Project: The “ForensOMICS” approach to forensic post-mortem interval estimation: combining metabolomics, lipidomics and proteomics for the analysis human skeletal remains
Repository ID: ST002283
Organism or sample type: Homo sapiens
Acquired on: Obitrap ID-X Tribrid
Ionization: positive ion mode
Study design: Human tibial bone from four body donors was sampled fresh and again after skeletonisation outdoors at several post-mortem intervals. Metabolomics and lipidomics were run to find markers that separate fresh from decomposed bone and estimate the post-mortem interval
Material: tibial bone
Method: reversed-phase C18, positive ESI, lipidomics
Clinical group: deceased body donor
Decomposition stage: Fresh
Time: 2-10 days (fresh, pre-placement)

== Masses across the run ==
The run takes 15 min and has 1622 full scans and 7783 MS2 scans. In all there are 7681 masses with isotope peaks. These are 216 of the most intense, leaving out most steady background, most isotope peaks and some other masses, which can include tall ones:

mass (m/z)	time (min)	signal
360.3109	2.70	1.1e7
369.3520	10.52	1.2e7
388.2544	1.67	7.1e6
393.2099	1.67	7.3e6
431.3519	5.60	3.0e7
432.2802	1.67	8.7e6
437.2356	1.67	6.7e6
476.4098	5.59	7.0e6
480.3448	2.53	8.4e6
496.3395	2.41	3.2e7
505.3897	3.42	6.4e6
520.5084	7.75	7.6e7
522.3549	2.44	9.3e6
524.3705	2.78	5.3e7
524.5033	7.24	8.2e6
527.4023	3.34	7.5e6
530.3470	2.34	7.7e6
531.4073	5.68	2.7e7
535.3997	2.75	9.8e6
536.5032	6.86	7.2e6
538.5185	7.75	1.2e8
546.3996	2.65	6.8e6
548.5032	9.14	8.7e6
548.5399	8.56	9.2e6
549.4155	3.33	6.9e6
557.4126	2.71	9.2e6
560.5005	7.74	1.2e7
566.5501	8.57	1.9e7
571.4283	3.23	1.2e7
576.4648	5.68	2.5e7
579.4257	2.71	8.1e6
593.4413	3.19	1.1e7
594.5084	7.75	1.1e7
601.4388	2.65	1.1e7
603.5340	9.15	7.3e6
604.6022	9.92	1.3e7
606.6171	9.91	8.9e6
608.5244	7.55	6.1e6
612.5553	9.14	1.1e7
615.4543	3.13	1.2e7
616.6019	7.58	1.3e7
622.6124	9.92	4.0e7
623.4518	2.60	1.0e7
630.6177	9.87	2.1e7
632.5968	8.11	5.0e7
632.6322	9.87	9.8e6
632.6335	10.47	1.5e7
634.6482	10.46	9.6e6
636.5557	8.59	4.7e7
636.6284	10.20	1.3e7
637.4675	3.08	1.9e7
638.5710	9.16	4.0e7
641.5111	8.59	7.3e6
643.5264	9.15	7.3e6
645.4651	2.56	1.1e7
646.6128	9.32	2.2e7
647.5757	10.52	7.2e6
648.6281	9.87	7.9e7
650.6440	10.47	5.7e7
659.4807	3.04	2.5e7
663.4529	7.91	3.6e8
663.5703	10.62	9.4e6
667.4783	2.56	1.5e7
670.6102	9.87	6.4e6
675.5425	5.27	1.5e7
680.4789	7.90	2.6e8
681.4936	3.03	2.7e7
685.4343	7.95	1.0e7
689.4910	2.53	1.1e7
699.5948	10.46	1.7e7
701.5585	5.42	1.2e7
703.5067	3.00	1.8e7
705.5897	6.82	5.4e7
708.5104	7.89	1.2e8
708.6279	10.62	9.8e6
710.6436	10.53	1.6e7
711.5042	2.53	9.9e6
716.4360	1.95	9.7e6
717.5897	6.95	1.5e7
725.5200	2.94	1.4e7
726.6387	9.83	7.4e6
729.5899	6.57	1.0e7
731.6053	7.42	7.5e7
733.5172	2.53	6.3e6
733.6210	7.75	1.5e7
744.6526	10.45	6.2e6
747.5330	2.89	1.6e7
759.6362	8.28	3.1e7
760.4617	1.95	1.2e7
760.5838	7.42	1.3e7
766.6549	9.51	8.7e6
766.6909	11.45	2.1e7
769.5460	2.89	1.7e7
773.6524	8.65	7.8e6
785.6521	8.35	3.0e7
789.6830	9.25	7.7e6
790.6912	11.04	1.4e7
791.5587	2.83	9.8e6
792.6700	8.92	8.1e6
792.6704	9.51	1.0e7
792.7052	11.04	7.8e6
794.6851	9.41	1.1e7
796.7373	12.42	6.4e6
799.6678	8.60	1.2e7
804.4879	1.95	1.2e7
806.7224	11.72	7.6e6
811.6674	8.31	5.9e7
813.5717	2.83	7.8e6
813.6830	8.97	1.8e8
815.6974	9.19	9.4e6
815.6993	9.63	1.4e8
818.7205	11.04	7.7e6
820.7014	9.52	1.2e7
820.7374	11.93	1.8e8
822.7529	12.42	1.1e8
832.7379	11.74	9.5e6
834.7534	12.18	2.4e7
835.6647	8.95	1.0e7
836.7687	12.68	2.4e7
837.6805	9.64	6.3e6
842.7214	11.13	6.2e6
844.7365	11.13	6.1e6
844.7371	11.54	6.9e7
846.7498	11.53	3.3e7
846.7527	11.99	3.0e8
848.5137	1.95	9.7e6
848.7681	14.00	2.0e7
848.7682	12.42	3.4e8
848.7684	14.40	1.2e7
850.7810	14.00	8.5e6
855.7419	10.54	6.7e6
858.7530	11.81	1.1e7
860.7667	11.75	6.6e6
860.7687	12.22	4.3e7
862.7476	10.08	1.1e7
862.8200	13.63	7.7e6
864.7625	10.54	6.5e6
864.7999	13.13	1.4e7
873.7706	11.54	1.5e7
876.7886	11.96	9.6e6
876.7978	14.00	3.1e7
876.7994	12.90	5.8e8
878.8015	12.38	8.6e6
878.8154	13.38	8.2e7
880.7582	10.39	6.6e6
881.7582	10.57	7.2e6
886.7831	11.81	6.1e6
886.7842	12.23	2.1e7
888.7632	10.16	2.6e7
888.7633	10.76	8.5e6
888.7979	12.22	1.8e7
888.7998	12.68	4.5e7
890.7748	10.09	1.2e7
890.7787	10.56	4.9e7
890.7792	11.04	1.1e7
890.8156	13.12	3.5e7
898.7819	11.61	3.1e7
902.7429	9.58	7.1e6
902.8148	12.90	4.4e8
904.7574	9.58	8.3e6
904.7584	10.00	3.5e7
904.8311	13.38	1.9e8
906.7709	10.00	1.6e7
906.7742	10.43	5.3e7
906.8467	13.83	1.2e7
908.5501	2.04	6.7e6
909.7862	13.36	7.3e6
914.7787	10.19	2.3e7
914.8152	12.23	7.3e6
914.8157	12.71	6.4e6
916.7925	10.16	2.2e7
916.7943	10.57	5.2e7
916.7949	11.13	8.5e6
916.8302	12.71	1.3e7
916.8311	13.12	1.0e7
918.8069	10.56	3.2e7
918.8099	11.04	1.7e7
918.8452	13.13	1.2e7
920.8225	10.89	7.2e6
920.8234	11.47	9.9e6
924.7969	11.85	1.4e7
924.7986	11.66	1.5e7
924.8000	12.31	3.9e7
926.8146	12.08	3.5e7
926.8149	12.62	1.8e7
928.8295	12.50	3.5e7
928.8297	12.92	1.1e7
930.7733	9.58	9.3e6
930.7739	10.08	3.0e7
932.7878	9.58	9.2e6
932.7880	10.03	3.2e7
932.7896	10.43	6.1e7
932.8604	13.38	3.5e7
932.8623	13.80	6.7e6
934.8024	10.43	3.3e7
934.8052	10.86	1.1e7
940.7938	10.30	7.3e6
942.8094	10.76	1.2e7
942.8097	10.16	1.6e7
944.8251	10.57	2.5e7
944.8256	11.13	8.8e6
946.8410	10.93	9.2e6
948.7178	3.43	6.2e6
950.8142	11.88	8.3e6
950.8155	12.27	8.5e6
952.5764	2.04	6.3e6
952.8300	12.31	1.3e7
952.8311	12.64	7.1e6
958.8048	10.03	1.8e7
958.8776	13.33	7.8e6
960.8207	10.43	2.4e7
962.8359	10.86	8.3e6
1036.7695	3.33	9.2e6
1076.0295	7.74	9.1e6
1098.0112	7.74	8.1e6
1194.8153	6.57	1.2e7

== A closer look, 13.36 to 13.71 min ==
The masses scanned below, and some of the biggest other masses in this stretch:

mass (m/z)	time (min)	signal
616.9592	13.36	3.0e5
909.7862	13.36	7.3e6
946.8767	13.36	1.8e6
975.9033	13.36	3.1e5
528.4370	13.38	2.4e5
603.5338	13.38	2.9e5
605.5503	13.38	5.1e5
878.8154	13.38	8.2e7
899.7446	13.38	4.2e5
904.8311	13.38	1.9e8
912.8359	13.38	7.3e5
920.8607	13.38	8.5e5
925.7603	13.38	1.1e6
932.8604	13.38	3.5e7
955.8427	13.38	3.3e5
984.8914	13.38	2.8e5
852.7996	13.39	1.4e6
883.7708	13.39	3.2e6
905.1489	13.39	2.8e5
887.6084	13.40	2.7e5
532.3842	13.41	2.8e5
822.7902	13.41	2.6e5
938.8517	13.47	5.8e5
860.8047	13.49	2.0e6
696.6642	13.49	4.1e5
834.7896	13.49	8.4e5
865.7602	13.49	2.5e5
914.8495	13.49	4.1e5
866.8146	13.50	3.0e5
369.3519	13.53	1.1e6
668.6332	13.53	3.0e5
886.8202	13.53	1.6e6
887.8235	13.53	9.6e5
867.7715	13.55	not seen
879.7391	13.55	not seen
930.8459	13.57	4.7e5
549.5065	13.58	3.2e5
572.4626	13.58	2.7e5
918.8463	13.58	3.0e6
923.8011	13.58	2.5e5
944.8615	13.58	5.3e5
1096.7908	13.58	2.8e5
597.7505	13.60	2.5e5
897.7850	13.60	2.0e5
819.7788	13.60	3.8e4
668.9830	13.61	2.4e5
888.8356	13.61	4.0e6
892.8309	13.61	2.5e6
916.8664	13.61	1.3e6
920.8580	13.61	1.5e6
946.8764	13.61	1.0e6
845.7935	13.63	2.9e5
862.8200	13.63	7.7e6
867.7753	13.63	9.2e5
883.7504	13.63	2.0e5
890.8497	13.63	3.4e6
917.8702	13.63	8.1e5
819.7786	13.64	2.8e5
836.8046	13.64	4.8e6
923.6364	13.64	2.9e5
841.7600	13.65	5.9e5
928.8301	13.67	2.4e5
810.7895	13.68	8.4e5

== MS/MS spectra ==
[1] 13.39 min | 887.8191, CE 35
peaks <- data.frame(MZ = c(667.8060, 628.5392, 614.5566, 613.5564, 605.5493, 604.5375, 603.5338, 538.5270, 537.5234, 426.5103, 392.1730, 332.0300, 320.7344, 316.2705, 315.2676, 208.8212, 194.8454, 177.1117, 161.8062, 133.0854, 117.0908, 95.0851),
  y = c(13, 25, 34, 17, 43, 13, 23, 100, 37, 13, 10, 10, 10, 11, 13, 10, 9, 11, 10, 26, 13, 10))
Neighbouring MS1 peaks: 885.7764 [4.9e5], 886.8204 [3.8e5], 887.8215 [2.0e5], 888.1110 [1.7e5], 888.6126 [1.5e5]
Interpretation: Low-mass fragments fit 117.0908 C6H13O2+, 95.0851 C7H11+.

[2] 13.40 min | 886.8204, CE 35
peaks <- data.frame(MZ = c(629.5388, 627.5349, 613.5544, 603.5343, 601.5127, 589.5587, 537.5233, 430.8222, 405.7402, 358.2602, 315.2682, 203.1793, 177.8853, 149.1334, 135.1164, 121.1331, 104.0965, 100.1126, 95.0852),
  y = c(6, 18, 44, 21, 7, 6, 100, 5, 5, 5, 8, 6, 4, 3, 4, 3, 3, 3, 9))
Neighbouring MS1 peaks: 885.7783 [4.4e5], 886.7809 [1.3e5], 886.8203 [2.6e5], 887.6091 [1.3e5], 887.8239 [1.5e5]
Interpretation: Fragment formulas: 613.5544 C41H73O3+, 603.5343 C39H71O4+, 537.5233 C35H69O3+, 315.2682 C22H35O+, 203.1793 C15H23+, 95.0852 C7H11+. Best ion formula, uncertain: C57H108NO5+.

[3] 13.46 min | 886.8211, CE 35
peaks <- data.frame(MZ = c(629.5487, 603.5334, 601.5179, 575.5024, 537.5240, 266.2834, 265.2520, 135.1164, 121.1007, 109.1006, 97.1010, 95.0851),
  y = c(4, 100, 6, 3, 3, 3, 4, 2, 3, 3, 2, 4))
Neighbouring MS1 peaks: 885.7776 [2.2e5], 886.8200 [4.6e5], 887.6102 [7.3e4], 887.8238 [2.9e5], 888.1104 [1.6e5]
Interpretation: Best ion formula, uncertain: C57H108NO5+.

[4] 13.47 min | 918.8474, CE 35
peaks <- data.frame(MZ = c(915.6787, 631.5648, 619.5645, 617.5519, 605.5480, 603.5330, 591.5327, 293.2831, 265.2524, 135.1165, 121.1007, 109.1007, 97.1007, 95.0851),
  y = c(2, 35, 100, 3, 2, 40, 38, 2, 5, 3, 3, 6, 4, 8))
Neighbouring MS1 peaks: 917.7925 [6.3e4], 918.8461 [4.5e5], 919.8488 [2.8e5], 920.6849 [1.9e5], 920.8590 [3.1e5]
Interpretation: Fragments: 619.5645 C40H75O4+, 603.5330 C39H71O4+, 591.5327 C38H71O4+. [M+NH4]+ of TG 55:2, C58H108O6 (rule-based lipid annotation).

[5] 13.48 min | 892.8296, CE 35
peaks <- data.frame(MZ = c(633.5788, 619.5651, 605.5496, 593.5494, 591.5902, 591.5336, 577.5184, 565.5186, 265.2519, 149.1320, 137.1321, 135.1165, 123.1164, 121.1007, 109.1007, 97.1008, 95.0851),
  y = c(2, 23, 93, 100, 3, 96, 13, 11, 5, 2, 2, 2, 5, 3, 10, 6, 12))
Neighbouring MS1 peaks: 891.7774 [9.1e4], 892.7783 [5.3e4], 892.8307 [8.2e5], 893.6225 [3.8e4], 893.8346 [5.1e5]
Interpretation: Assigned ions: 619.5651 C40H75O4+, 605.5496 C39H73O4+, 593.5494 C38H73O4+, 591.5336 C38H71O4+, 577.5184 C37H69O4+, 95.0851 C7H11+. triacylglycerol; TG 53:1; C56H106O6; [M+NH4]+.

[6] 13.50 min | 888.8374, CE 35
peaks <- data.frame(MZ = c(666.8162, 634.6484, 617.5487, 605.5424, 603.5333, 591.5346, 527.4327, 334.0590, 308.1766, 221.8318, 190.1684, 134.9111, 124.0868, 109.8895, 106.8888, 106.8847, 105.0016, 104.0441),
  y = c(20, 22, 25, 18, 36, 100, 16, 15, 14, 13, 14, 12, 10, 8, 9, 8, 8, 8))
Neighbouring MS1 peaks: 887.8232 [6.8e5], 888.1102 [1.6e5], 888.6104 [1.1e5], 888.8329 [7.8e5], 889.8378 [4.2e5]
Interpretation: Assigned ions: 603.5333 C39H71O4+, 591.5346 C38H71O4+. Best ion formula, uncertain: C57H110NO5+. Estimated probability 0.86. Class: Glycerolipids.

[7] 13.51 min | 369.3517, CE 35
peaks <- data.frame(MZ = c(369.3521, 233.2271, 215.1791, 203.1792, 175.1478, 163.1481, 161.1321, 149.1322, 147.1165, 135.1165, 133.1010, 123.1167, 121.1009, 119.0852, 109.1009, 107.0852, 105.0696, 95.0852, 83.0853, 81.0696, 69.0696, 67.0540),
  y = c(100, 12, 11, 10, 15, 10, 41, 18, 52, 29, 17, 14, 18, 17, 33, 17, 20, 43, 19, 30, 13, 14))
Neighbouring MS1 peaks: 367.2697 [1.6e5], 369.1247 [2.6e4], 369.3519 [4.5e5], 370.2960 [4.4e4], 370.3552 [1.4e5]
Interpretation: Assigned product ions: 161.1321 C12H17+, 147.1165 C11H15+, 95.0852 C7H11+. The ion is C27H45+. Estimated probability 1.00. Class: Steroids and steroid derivatives.

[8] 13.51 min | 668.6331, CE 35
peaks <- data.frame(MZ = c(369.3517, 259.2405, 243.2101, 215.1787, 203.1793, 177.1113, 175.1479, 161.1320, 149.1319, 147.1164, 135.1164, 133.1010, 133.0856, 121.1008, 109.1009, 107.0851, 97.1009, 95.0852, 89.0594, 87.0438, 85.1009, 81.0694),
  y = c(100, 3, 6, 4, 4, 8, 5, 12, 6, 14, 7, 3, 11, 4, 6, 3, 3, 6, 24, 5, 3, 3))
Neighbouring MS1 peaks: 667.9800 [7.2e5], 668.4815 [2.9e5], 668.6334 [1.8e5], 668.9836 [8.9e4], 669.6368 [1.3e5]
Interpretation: Assigned product ions: 369.3517 C27H45+, 161.1320 C12H17+, 147.1164 C11H15+. C45H78O2, [M+NH4]+: CE 18:1 or an isomer (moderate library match). Belongs to cholesteryl ester.

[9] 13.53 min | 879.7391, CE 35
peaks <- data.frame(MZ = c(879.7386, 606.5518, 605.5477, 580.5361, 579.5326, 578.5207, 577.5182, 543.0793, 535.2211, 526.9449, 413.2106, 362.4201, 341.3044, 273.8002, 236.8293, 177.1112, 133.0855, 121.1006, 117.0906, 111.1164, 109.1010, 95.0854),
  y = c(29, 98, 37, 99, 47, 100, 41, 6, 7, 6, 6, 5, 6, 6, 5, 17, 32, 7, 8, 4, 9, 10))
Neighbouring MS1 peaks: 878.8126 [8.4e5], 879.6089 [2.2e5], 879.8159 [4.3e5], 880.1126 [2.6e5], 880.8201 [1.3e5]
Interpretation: Best ion formula, uncertain: C55H100NaO6+.

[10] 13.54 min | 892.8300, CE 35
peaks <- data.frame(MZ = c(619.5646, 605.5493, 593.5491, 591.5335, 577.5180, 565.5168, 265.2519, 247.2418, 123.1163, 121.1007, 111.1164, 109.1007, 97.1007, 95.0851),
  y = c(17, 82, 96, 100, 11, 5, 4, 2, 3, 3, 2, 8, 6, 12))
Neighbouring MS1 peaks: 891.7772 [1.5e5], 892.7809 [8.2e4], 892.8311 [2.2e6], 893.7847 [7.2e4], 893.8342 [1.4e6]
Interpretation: Fragments: 619.5646 C40H75O4+, 605.5493 C39H73O4+, 593.5491 C38H73O4+, 591.5335 C38H71O4+. [M+NH4]+ of TG 53:1, C56H106O6 (rule-based lipid annotation).

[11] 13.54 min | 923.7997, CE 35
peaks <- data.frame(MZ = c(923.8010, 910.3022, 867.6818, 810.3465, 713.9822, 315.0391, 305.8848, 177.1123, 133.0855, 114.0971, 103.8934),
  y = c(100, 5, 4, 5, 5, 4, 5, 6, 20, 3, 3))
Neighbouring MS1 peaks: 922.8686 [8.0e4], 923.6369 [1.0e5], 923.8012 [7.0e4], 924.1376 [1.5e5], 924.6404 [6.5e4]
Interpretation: Appears at about the same time as scan 4, and the two masses fit one molecule, C58H108O6, as [M+NH4]+ there and [M+Na]+ here. So this ion is probably C58H108NaO6+.

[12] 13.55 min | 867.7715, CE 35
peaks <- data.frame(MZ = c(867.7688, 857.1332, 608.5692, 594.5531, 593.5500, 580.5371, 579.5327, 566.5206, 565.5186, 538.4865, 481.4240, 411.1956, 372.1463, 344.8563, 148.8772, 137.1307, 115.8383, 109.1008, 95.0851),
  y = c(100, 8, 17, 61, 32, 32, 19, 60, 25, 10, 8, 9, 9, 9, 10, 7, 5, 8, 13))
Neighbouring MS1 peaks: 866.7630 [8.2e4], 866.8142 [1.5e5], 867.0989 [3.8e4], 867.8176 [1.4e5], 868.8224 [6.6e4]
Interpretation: Low-mass fragments fit 109.1008 C8H13+, 95.0851 C7H11+.

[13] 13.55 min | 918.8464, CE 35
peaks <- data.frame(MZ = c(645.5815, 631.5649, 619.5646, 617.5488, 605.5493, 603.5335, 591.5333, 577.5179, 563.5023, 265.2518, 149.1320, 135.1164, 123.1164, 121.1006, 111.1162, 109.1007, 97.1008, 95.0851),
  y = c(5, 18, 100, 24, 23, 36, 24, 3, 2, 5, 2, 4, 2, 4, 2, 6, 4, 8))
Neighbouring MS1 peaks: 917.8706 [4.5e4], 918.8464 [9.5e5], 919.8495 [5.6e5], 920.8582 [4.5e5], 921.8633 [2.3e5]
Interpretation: Assigned ions: 619.5646 C40H75O4+, 617.5488 C40H73O4+, 603.5335 C39H71O4+. triacylglycerol; TG 55:2; C58H108O6; [M+NH4]+.

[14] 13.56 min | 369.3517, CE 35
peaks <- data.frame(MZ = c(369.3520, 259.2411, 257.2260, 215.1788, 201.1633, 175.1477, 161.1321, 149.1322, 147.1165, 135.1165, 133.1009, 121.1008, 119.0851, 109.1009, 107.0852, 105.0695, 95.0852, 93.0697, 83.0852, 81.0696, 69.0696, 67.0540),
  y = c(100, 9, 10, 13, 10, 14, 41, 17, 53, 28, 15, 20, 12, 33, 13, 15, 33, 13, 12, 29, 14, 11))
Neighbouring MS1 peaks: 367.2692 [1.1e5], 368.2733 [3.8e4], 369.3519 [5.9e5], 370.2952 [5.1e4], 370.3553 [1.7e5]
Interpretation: Peaks explained: 161.1321 C12H17+, 147.1165 C11H15+, 135.1165 C10H15+, 109.1009 C8H13+, 95.0852 C7H11+, 81.0696 C6H9+. The ion is C27H45+. Estimated probability 1.00. Class: Steroids and steroid derivatives.

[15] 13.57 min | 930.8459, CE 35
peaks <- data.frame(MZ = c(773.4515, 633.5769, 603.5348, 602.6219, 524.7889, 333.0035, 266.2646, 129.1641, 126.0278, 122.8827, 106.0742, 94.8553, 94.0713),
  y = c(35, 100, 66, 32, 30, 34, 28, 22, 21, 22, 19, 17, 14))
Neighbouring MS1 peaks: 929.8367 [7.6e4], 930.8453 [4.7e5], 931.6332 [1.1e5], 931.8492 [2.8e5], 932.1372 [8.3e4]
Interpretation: Fragment formulas: 603.5348 C39H71O4+, 602.6219 C41H80NO+, 129.1641 C9H21+. The ion is C59H112NO6+.

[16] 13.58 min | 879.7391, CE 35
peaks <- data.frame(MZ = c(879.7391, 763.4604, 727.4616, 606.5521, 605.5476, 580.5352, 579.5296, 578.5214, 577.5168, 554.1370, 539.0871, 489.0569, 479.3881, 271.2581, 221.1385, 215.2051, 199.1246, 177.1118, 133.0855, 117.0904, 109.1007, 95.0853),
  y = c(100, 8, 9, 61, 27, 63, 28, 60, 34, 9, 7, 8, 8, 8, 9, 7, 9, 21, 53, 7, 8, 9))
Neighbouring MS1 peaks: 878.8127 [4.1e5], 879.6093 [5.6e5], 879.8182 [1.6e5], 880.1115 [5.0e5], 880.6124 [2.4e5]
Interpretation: The ion is C55H100NaO6+. Estimated probability 0.94. Class: Glycerolipids. Another ion of the same compound would help confirm this.

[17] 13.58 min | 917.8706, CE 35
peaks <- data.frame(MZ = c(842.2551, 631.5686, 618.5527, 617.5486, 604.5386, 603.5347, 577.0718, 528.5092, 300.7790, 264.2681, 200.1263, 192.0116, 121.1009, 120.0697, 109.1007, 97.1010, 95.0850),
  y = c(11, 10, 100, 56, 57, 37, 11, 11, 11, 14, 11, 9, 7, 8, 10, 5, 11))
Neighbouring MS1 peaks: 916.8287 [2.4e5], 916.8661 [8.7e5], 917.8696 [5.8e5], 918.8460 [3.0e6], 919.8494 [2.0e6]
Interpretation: Best ion formula, uncertain: C59H114NO5+. What was isolated is the M+1 isotope of that ion. Estimated probability 0.81.

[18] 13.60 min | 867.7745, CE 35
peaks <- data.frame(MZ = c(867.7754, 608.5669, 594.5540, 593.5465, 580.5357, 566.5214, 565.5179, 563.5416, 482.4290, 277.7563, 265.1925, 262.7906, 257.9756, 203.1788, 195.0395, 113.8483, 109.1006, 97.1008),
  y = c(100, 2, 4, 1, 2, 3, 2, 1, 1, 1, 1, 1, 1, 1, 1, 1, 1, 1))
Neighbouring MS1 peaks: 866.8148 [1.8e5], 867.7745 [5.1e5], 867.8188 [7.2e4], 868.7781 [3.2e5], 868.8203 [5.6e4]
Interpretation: The ion is C55H104NaO5+. Another ion of the same compound would help confirm this.

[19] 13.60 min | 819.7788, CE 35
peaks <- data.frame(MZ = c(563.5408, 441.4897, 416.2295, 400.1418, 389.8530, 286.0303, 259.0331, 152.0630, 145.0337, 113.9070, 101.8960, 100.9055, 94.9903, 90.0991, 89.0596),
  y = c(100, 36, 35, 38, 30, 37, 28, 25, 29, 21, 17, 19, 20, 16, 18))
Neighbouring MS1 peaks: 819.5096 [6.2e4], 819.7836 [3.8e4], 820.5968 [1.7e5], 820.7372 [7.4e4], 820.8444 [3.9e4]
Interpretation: Best ion formula, uncertain: C53H103O5+. Much of the strong signal is not assigned to this ion. The spectrum may be mixed.

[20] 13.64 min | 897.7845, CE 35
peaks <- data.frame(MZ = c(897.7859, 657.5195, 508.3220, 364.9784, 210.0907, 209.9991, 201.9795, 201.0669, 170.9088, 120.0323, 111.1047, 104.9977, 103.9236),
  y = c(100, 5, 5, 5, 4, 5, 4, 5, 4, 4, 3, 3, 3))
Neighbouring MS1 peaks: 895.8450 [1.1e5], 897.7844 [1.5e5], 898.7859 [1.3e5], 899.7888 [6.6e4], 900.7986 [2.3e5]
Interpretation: Elutes with scan 5, and the two masses fit one molecule, C56H106O6, as [M+NH4]+ there and [M+Na]+ here. The ion is then C56H106NaO6+.

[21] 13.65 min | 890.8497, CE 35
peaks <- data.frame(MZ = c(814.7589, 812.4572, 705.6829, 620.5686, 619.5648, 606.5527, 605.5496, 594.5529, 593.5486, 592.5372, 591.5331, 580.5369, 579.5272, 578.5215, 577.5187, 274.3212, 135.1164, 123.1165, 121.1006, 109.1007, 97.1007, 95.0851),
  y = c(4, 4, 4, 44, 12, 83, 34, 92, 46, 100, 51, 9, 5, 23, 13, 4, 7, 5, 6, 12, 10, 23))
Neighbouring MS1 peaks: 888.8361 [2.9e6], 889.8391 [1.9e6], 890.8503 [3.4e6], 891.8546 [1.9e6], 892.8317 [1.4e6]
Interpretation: The ion is C57H112NO5+. A better scan would help confirm this.

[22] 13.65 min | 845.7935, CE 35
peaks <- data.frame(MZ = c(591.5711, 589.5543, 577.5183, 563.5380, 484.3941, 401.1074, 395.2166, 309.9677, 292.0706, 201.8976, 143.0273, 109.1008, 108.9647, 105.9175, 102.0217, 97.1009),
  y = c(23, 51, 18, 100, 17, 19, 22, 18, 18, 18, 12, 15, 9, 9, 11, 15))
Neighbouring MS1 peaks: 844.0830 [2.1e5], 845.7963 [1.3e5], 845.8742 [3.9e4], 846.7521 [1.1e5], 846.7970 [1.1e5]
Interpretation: Comes out with scan 18, and together they fit one molecule, C55H104O5, as [M+Na]+ there and [M+H]+ here. The ion is then C55H105O5+.

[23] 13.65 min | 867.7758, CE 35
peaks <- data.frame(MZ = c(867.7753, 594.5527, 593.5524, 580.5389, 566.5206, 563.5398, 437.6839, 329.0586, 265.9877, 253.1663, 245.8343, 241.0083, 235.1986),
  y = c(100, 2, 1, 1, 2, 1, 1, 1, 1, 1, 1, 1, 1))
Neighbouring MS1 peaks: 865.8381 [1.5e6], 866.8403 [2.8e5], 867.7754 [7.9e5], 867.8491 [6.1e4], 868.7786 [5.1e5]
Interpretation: Appears at about the same time as scan 22, and the two masses fit one molecule, C55H104O5, as [M+H]+ there and [M+Na]+ here. The ion is then C55H104NaO5+.

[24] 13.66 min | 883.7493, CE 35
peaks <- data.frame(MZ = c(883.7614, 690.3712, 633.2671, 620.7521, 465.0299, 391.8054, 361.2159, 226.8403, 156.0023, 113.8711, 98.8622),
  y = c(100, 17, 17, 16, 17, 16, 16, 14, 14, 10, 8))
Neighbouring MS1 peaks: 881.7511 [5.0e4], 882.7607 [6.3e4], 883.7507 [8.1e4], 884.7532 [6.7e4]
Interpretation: Elutes with scan 22, and the two masses fit one molecule, C55H104O5, as [M+H]+ there and [M+K]+ here. So this ion is probably C55H104KO5+.

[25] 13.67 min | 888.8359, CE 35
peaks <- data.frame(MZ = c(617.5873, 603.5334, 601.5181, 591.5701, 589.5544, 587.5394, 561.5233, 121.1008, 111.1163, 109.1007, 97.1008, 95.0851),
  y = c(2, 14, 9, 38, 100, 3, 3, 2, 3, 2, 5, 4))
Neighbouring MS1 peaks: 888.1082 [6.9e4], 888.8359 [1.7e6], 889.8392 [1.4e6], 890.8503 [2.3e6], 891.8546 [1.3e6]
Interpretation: Peaks explained: 603.5334 C39H71O4+, 591.5701 C39H75O3+, 589.5544 C39H73O3+, 97.1008 C7H13+. Best ion formula, uncertain: C57H110NO5+.

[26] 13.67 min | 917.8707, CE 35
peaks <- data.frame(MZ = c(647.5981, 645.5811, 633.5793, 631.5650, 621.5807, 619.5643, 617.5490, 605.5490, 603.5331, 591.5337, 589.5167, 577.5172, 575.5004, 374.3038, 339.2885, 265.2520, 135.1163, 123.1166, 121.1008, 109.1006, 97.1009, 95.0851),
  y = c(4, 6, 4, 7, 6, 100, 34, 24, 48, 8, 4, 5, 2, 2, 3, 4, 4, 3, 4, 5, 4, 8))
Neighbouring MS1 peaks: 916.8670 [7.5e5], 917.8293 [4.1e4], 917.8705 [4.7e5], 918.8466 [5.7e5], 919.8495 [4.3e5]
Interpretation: Best ion formula, uncertain: C59H114NO5+.

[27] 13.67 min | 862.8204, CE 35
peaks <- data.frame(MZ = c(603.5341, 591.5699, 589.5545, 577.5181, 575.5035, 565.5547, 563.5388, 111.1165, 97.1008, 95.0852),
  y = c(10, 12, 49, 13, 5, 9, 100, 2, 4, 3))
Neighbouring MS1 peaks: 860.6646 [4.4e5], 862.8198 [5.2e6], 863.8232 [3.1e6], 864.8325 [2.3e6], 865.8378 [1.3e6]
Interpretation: Appears at about the same time as scan 18, and the two masses fit one molecule, C55H104O5, as [M+Na]+ there and [M+NH4]+ here. Peaks explained: 589.5545 C39H73O3+, 563.5388 C37H71O3+. C55H104O5, seen as [M+NH4]+: TG O-52:2. Compound class: ether triacylglycerol.

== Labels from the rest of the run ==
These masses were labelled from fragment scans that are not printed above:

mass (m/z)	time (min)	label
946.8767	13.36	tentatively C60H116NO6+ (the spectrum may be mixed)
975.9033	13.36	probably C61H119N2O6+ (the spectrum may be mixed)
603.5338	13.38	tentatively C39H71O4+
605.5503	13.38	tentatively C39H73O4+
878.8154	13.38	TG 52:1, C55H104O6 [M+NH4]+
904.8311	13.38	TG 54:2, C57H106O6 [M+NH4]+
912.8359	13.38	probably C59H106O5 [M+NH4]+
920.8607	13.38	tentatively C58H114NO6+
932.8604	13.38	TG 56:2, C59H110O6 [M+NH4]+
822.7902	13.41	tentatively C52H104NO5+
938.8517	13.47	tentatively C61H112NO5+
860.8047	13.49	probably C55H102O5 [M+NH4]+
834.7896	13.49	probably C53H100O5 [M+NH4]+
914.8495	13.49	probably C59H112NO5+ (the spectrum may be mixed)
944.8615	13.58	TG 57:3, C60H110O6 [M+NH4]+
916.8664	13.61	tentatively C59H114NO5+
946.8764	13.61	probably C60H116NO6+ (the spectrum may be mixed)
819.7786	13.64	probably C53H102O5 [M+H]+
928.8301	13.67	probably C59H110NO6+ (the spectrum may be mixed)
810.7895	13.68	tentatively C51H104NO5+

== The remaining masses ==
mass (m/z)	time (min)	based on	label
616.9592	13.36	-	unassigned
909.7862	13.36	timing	probably [M+Na]+ of the molecule that gives 904.8311 (TG 54:2)
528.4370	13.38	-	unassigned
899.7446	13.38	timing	probably [M+K]+ of the molecule that gives 878.8154 (TG 52:1)
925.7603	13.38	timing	probably [M+K]+ of the molecule that gives 904.8311 (TG 54:2)
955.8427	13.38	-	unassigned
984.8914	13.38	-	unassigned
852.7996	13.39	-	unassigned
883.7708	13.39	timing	probably [M+Na]+ of the molecule that gives 878.8154 (TG 52:1)
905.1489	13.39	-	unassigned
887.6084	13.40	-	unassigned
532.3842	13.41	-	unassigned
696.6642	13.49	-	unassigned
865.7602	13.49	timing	probably [M+Na]+ of the molecule that gives 860.8047 (C55H102O5)
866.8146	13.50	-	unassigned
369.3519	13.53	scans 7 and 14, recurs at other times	C27H45+ (perhaps background, or a peak's tail)
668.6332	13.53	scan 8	tentatively CE 18:1 or an isomer, C45H78O2 [M+NH4]+
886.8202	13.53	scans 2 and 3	tentatively C57H108NO5+
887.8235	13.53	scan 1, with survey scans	probably an isotope peak of 886.8202
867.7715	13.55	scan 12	unassigned
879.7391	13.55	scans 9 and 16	tentatively C55H100NaO6+ (not in the survey scan, so doubtful)
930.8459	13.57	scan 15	probably C59H112NO6+
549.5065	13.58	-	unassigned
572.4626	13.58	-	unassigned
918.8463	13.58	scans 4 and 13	TG 55:2, C58H108O6 [M+NH4]+
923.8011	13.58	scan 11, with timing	probably [M+Na]+ of the molecule that gives 918.8463 (TG 55:2)
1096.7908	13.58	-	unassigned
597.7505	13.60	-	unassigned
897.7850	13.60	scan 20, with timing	probably [M+Na]+ of the molecule that gives 892.8309 (TG 53:1)
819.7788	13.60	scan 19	tentatively C53H103O5+ (the spectrum may be mixed)
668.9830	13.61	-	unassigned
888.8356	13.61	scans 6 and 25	tentatively C57H110NO5+
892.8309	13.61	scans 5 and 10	TG 53:1, C56H106O6 [M+NH4]+
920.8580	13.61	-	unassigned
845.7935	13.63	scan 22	probably C55H104O5 [M+H]+
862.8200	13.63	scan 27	putatively TG O-52:2, C55H104O5 [M+NH4]+
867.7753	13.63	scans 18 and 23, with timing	probably [M+Na]+ of the molecule that gives 862.8200 (putatively TG O-52:2)
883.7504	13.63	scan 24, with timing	probably [M+K]+ of the molecule that gives 862.8200 (putatively TG O-52:2)
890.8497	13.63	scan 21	probably C57H112NO5+
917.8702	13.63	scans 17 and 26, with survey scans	probably an isotope peak of 916.8664
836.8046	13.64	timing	probably [M+NH4]+ of the molecule that gives 819.7786 (C53H102O5)
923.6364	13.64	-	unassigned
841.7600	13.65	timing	probably [M+Na]+ of the molecule that gives 819.7786 (C53H102O5)

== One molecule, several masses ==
- At 13.38 min, 3 masses probably come from one molecule, TG 54:2 (C57H106O6): 904.8311 [M+NH4]+, 909.7862 [M+Na]+ and 925.7603 [M+K]+.
- At 13.38 min, 3 masses probably come from one molecule, TG 52:1 (C55H104O6): 878.8154 [M+NH4]+, 883.7708 [M+Na]+ and 899.7446 [M+K]+.
- At 13.49 min, 2 masses probably come from one molecule, C55H102O5: 860.8047 [M+NH4]+ and 865.7602 [M+Na]+.
- At 13.58 min, 2 masses probably come from one molecule, TG 55:2 (C58H108O6): 918.8463 [M+NH4]+ and 923.8011 [M+Na]+.
- At 13.61 min, 2 masses probably come from one molecule, TG 53:1 (C56H106O6): 892.8309 [M+NH4]+ and 897.7850 [M+Na]+.
- At 13.63 min, 3 masses probably come from one molecule, putatively TG O-52:2 (C55H104O5): 862.8200 [M+NH4]+, 867.7753 [M+Na]+ and 883.7504 [M+K]+.
- At 13.64 min, 3 masses probably come from one molecule, C53H102O5: 819.7786 [M+H]+, 841.7600 [M+Na]+ and 836.8046 [M+NH4]+.